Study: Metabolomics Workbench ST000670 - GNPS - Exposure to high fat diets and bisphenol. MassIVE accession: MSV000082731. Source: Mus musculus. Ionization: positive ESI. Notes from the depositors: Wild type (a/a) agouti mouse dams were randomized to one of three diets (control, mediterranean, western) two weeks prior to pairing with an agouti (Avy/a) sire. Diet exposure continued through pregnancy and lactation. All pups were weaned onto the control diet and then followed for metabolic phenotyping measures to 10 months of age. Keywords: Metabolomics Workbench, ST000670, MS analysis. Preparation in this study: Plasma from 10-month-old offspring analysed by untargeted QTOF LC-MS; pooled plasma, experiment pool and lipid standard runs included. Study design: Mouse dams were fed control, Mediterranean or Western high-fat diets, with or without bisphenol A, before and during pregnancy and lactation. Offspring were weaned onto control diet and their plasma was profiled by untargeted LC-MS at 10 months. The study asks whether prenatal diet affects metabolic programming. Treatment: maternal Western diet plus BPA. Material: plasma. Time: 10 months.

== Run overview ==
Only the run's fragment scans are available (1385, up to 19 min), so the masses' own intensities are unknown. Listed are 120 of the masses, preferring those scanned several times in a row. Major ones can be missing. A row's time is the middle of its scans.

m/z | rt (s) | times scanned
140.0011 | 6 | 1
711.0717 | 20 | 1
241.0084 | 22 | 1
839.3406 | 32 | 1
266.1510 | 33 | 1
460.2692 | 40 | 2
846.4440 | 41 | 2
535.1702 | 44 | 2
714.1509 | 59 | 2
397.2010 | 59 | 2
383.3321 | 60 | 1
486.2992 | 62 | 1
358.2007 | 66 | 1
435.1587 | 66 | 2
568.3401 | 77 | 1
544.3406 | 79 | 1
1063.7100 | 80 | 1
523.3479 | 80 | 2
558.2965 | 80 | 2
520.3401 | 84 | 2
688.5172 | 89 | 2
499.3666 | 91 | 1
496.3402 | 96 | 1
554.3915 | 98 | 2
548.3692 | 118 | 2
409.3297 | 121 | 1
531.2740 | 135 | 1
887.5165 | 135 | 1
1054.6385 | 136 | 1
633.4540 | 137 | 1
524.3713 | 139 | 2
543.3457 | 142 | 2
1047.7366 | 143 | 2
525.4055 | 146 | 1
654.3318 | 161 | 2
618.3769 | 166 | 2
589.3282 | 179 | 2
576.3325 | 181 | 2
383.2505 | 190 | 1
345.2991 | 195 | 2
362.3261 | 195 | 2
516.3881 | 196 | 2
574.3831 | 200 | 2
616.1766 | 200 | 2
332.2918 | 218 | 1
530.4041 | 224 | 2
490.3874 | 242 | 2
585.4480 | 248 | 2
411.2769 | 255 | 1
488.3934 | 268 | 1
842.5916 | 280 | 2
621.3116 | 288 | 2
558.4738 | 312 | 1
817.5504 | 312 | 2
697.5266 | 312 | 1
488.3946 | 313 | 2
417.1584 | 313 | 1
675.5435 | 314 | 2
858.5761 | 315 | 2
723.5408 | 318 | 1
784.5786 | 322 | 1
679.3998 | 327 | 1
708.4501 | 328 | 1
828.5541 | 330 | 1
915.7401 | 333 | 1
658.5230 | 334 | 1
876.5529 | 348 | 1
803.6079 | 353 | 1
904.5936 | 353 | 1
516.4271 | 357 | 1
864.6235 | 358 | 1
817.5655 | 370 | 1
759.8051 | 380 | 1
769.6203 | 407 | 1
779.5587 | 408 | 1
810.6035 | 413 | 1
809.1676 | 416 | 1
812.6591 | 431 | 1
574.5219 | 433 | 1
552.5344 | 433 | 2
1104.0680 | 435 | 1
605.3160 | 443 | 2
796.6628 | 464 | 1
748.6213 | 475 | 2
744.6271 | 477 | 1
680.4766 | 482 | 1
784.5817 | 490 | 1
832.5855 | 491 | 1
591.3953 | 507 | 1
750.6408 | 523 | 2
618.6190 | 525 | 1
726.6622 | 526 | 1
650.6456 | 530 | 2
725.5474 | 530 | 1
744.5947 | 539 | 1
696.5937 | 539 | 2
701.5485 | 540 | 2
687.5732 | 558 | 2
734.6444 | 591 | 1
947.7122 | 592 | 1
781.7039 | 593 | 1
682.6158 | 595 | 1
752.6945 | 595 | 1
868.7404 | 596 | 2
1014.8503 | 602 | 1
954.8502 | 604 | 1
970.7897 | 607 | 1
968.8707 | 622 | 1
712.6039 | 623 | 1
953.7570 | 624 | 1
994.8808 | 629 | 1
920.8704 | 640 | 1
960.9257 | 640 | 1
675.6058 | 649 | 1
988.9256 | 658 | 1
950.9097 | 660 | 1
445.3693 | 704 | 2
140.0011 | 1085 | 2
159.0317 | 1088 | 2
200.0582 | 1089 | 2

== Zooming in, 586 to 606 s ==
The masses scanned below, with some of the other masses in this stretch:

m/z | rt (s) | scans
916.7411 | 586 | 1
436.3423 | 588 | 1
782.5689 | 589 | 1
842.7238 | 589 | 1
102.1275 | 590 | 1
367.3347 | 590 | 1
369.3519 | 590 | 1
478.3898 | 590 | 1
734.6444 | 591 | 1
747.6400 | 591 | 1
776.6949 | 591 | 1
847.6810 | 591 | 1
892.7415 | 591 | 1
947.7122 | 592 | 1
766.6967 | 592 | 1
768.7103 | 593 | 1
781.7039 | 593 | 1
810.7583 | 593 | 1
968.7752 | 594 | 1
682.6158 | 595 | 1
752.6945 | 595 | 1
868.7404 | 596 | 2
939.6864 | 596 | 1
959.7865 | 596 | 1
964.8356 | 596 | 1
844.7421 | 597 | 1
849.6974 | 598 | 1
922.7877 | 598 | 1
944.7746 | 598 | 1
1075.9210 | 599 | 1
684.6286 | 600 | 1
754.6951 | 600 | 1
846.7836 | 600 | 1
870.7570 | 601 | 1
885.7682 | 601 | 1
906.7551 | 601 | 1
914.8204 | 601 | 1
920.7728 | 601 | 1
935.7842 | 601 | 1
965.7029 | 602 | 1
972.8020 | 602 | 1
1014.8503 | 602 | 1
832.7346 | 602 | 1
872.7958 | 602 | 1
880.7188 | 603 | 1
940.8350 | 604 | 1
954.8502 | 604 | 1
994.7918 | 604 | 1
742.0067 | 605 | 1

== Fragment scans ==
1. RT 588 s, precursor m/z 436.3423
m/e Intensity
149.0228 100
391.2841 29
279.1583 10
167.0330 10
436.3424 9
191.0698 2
C26H46NO4+; most likely C26H42O4 as [M+NH4]+. No structure assigned. This scan alone may not settle the call.
Peaks: 149.0228: C8H5O3+ | 167.0330: C8H7O4+ | 279.1583: C16H23O4+ (C10H23N lost) | 391.2841: C24H39O4+ (C2H7N lost) | 436.3424: C26H46NO4+ (precursor)

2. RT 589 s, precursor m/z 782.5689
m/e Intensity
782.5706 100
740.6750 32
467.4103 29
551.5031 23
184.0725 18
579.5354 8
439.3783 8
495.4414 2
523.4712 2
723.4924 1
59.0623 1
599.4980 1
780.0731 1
Best ion formula, uncertain: C44H81NO8P+.
Peaks: 184.0725: C5H15NO4P+ | 439.3783: C27H51O4+ | 467.4103: C29H55O4+ | 495.4414: C31H59O4+ | 523.4712: C33H63O4+ | 551.5031: C35H67O4+ | 579.5354: C37H71O4+ | 782.5706: C44H81NO8P+ (precursor)

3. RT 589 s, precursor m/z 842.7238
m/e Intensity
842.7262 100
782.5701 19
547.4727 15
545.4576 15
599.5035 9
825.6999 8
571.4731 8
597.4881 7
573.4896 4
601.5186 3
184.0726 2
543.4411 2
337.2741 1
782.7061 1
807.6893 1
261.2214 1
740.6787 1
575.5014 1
Lipid: TG 50:5 (C53H92O6, [M+NH4]+).
Peaks: 261.2214: C18H29O+ | 337.2741: C21H37O3+ | 543.4411: C35H59O4+ | 545.4576: C35H61O4+ | 547.4727: C35H63O4+ | 571.4731: C37H63O4+ | 573.4896: C37H65O4+ | 575.5014: C37H67O4+ | 597.4881: C39H65O4+ | 599.5035: C39H67O4+ | 601.5186: C39H69O4+ | 740.6787: C45H90NO6+ (C8H6 lost) | 782.7061: C51H92NO4+ (C2H4O2 lost) | 807.6893: C53H91O5+ (H2O + NH3 lost) | 825.6999: C53H93O6+ (NH3 lost) | 842.7262: C53H96NO6+ (precursor)

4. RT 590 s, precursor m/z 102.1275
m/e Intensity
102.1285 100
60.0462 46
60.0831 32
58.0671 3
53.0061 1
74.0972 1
Best ion formula, uncertain: C6H16N+.

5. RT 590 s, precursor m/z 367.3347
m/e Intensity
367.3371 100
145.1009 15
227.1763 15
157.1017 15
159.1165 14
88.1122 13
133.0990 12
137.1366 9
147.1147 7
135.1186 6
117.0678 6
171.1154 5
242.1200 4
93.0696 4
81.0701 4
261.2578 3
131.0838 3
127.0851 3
Best ion formula, uncertain: C27H43+. This scan alone may not settle the call.

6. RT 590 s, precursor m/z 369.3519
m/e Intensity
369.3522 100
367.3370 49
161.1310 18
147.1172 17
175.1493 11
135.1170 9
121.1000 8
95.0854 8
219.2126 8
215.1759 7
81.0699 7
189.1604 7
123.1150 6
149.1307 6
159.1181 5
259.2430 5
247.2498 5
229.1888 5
Composition C27H45+; not identified further.

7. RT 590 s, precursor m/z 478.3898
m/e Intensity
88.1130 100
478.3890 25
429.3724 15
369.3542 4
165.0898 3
Best ion formula, uncertain: C29H52NO4+.
Peaks: 88.1130: C5H14N+ | 478.3890: C29H52NO4+ (precursor)

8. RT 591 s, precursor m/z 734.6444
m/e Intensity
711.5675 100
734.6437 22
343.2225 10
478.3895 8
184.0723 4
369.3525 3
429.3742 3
Best ion formula, uncertain: C49H84NO3+. This scan alone may not settle the call. Much of the strong signal is not assigned to this ion.

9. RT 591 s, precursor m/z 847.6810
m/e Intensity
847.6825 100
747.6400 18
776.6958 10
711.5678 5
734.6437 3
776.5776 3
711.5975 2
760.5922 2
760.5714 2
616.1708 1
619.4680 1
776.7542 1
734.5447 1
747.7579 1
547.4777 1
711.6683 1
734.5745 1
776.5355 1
Comes out with scan 3, and together they fit one molecule, C53H92O6, as [M+NH4]+ there and [M+Na]+ here. The ion is then C53H92NaO6+.
Peaks: 619.4680: C39H64NaO4+ | 711.5975: C46H79O5+ (C7H13NaO lost) | 847.6825: C53H92NaO6+ (precursor)

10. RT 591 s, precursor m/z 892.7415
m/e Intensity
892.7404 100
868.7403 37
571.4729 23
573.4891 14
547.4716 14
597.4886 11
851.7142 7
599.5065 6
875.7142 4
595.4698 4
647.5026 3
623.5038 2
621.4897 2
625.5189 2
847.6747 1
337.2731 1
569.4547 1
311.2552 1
Composition C57H98NO6+; not identified further.
Peaks: 547.4716: C35H63O4+ | 571.4729: C37H63O4+ | 573.4891: C37H65O4+ | 595.4698: C39H63O4+ | 597.4886: C39H65O4+ | 621.4897: C41H65O4+ | 623.5038: C41H67O4+ | 625.5189: C41H69O4+ | 647.5026: C43H67O4+ | 847.6747: C55H91O6+ (C2H7N lost) | 851.7142: C55H95O6+ (C2H3N lost) | 875.7142: C57H95O6+ (NH3 lost) | 892.7404: C57H98NO6+ (precursor)

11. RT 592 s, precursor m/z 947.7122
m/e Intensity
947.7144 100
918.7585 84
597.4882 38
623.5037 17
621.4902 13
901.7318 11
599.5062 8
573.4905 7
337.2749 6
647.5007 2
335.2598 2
Best ion formula, uncertain: C61H96NaO6+. This scan alone may not settle the call.

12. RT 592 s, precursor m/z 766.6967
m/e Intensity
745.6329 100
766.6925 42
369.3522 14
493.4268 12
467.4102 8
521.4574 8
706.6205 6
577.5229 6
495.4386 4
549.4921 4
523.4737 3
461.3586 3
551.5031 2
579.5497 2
Composition C47H92NO6+; not identified further. This scan alone may not settle the call. Much of the strong signal is not assigned to this ion.

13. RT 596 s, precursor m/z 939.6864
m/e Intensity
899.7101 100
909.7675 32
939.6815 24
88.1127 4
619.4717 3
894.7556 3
Best ion formula, uncertain: C59H96KO6+.
Peaks: 899.7101: C59H95O6+ (HK lost) | 939.6815: C59H96KO6+ (precursor)

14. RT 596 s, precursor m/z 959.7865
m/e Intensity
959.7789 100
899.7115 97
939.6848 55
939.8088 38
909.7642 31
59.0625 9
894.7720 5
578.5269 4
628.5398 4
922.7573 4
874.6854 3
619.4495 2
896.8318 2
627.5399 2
Best ion formula, uncertain: C61H103N2O6+. Another ion of the same compound would help confirm this.
Peaks: 899.7115: C59H95O6+ (C2H8N2 lost) | 909.7642: C57H101N2O6+ (C4H2 lost) | 959.7789: C61H103N2O6+ (precursor)

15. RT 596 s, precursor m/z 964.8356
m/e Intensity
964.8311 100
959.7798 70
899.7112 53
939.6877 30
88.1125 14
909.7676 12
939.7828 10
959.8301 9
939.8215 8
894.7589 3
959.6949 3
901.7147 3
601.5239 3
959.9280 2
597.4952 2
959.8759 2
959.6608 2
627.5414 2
Best ion formula, uncertain: C62H110NO6+. Much of the strong signal is not assigned to this ion.

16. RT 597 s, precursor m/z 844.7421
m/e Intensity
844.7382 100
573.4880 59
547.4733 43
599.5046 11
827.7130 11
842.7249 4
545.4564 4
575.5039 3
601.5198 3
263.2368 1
Lipid: TG 50:4 (C53H94O6, [M+NH4]+).
Peaks: 545.4564: C35H61O4+ | 547.4733: C35H63O4+ | 573.4880: C37H65O4+ | 575.5039: C37H67O4+ | 599.5046: C39H67O4+ | 601.5198: C39H69O4+ | 827.7130: C53H95O6+ (NH3 lost) | 844.7382: C53H98NO6+ (precursor)

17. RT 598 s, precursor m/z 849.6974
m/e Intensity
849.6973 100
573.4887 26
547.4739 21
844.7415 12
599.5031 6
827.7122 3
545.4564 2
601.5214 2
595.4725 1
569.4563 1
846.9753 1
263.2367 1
Appears at about the same time as scan 16, and together they fit one molecule, C53H94O6, as [M+NH4]+ there and [M+Na]+ here. The ion is then C53H94NaO6+.

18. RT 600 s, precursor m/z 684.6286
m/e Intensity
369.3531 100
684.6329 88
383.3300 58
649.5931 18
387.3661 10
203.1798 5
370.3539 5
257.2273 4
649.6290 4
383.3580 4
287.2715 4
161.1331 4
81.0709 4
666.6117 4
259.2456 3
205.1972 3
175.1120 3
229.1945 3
C45H82NO3+; most likely C45H78O3 as [M+NH4]+. No structure assigned.
Peaks: 203.1798: C15H23+ | 257.2273: C19H29+ | 369.3531: C27H45+ | 383.3300: C27H43O+ | 649.5931: C45H77O2+ (H2O + NH3 lost) | 684.6329: C45H82NO3+ (precursor)

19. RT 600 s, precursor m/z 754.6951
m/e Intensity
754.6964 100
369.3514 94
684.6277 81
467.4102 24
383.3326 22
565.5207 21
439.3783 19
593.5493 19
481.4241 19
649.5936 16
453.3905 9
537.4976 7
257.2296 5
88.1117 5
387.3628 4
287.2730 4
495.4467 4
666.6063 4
Best ion formula, uncertain: C46H92NO6+.
Peaks: 287.2730: C21H35+ | 369.3514: C27H45+ | 383.3326: C27H43O+ | 387.3628: C27H47O+ | 439.3783: C27H51O4+ | 453.3905: C28H53O4+ | 467.4102: C29H55O4+ | 481.4241: C30H57O4+ | 565.5207: C36H69O4+ (C10H23NO2 lost) | 593.5493: C38H73O4+ (C8H19NO2 lost) | 684.6277: C45H82NO3+ | 754.6964: C46H92NO6+ (precursor)

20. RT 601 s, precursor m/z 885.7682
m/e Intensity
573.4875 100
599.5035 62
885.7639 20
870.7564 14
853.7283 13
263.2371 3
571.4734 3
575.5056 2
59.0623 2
Best ion formula, uncertain: C55H101N2O6+. Another ion of the same compound would help confirm this.

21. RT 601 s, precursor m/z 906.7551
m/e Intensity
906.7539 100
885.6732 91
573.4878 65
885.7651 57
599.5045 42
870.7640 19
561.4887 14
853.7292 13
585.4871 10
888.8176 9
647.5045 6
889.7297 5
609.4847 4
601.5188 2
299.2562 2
Best ion formula, uncertain: C58H100NO6+.

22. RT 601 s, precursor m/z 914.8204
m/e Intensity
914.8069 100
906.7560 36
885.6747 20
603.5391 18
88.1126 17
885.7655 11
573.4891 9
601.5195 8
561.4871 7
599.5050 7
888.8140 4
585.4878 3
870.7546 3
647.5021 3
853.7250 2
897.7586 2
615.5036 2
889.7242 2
Best ion formula, uncertain: C58H108NO6+.
Peaks: 561.4871: C36H65O4+ | 573.4891: C37H65O4+ | 585.4878: C38H65O4+ | 599.5050: C39H67O4+ | 601.5195: C39H69O4+ | 603.5391: C39H71O4+ | 615.5036: C39H67O5+ | 870.7546: C55H100NO6+ (C3H8 lost) | 914.8069: C58H108NO6+ (precursor)

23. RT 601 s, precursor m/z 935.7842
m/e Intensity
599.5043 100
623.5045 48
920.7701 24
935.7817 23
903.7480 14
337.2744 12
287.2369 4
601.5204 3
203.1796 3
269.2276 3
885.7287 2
Best ion formula, uncertain: C59H103N2O6+. Another ion of the same compound would help confirm this.
Peaks: 337.2744: C21H37O3+ | 935.7817: C59H103N2O6+ (precursor)

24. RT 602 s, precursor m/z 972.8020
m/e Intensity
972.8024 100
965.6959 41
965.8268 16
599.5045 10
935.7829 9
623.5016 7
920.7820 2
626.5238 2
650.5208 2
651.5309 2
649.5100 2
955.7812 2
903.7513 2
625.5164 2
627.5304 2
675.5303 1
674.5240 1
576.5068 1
Composition C63H106NO6+; not identified further.

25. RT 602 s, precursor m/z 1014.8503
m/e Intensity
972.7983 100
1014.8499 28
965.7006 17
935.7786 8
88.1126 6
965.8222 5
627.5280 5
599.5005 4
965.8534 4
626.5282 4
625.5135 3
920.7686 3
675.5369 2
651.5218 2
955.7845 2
Best ion formula, uncertain: C66H112NO6+. This scan alone may not settle the call.
Peaks: 599.5005: C39H67O4+ | 935.7786: C64H103O4+ | 972.7983: C63H106NO6+ (C3H6 lost) | 1014.8499: C66H112NO6+ (precursor)

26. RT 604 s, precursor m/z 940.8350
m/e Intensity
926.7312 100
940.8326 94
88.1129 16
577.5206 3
Best ion formula, uncertain: C60H110NO6+.

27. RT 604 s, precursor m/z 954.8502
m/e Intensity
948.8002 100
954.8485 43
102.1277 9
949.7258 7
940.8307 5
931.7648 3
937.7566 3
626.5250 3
Best ion formula, uncertain: C61H112NO6+. Much of the strong signal is not assigned to this ion.

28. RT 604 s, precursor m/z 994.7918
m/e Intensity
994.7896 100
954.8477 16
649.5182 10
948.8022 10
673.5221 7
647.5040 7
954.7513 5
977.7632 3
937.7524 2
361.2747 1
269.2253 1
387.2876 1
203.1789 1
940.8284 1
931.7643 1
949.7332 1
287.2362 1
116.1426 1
Best ion formula, uncertain: C65H104NO6+. Class: Glycerolipids.
Peaks: 203.1789: C15H23+ | 269.2253: C20H29+ | 361.2747: C23H37O3+ | 387.2876: C25H39O3+ | 647.5040: C43H67O4+ | 649.5182: C43H69O4+ | 673.5221: C45H69O4+ | 954.7513: C62H100NO6+ (C3H4 lost) | 977.7632: C65H101O6+ (NH3 lost) | 994.7896: C65H104NO6+ (precursor)

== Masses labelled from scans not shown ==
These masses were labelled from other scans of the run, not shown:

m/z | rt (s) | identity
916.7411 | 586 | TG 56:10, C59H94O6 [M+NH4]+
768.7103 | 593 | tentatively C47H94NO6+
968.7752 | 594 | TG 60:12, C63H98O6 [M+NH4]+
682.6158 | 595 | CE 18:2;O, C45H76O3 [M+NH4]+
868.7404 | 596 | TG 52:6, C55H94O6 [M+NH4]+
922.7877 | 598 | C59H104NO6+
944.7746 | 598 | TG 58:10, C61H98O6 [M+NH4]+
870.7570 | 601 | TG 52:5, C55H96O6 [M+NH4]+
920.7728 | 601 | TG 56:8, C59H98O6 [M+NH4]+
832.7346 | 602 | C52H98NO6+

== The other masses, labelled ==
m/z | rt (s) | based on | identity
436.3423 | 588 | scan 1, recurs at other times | probably C26H42O4 [M+NH4]+ (perhaps background, or a peak's tail)
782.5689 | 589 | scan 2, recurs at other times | tentatively C44H81NO8P+ (perhaps background, or a peak's tail)
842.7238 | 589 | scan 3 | TG 50:5, C53H92O6 [M+NH4]+
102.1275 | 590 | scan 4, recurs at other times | tentatively C6H16N+ (perhaps background, or a peak's tail)
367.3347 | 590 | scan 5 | tentatively C27H43+
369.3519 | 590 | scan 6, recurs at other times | probably C27H45+ (perhaps background, or a peak's tail)
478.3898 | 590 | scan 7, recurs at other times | tentatively C29H52NO4+ (perhaps background, or a peak's tail)
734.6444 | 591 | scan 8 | tentatively C49H84NO3+ (the spectrum may be mixed)
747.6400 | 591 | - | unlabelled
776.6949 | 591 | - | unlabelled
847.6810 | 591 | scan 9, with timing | probably [M+Na]+ of the molecule that gives 842.7238 (TG 50:5)
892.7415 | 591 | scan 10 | C57H98NO6+
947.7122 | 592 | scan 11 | tentatively C61H96NaO6+
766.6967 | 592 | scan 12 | probably C47H92NO6+ (the spectrum may be mixed)
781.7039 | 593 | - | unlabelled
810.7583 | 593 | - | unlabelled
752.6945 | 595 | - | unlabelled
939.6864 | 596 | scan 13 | tentatively C59H96KO6+
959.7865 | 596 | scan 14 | tentatively C61H103N2O6+
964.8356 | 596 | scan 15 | tentatively C62H110NO6+ (the spectrum may be mixed)
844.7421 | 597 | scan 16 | TG 50:4, C53H94O6 [M+NH4]+
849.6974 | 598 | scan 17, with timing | probably [M+Na]+ of the molecule that gives 844.7421 (TG 50:4)
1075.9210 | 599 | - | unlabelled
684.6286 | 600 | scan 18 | probably C45H78O3 [M+NH4]+
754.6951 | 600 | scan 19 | tentatively C46H92NO6+
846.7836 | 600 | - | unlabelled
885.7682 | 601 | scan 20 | tentatively C55H101N2O6+
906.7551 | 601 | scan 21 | tentatively C58H100NO6+
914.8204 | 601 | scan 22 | tentatively C58H108NO6+
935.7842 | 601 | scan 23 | tentatively C59H103N2O6+
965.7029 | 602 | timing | probably [M+K]+ of the molecule that gives 944.7746 (TG 58:10)
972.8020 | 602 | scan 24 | probably C63H106NO6+
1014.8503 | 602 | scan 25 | tentatively C66H112NO6+
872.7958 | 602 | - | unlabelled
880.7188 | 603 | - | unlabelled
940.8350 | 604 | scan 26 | tentatively C60H110NO6+
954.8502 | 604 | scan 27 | tentatively C61H112NO6+ (the spectrum may be mixed)
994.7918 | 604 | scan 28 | tentatively C65H104NO6+
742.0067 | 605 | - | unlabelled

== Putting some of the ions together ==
- At 589 s, 2 masses probably come from one molecule, TG 50:5 (C53H92O6): 842.7238 [M+NH4]+ and 847.6810 [M+Na]+.
- At 597 s, 2 masses probably come from one molecule, TG 50:4 (C53H94O6): 844.7421 [M+NH4]+ and 849.6974 [M+Na]+.
- At 598 s, 2 masses probably come from one molecule, TG 58:10 (C61H98O6): 944.7746 [M+NH4]+ and 965.7029 [M+K]+.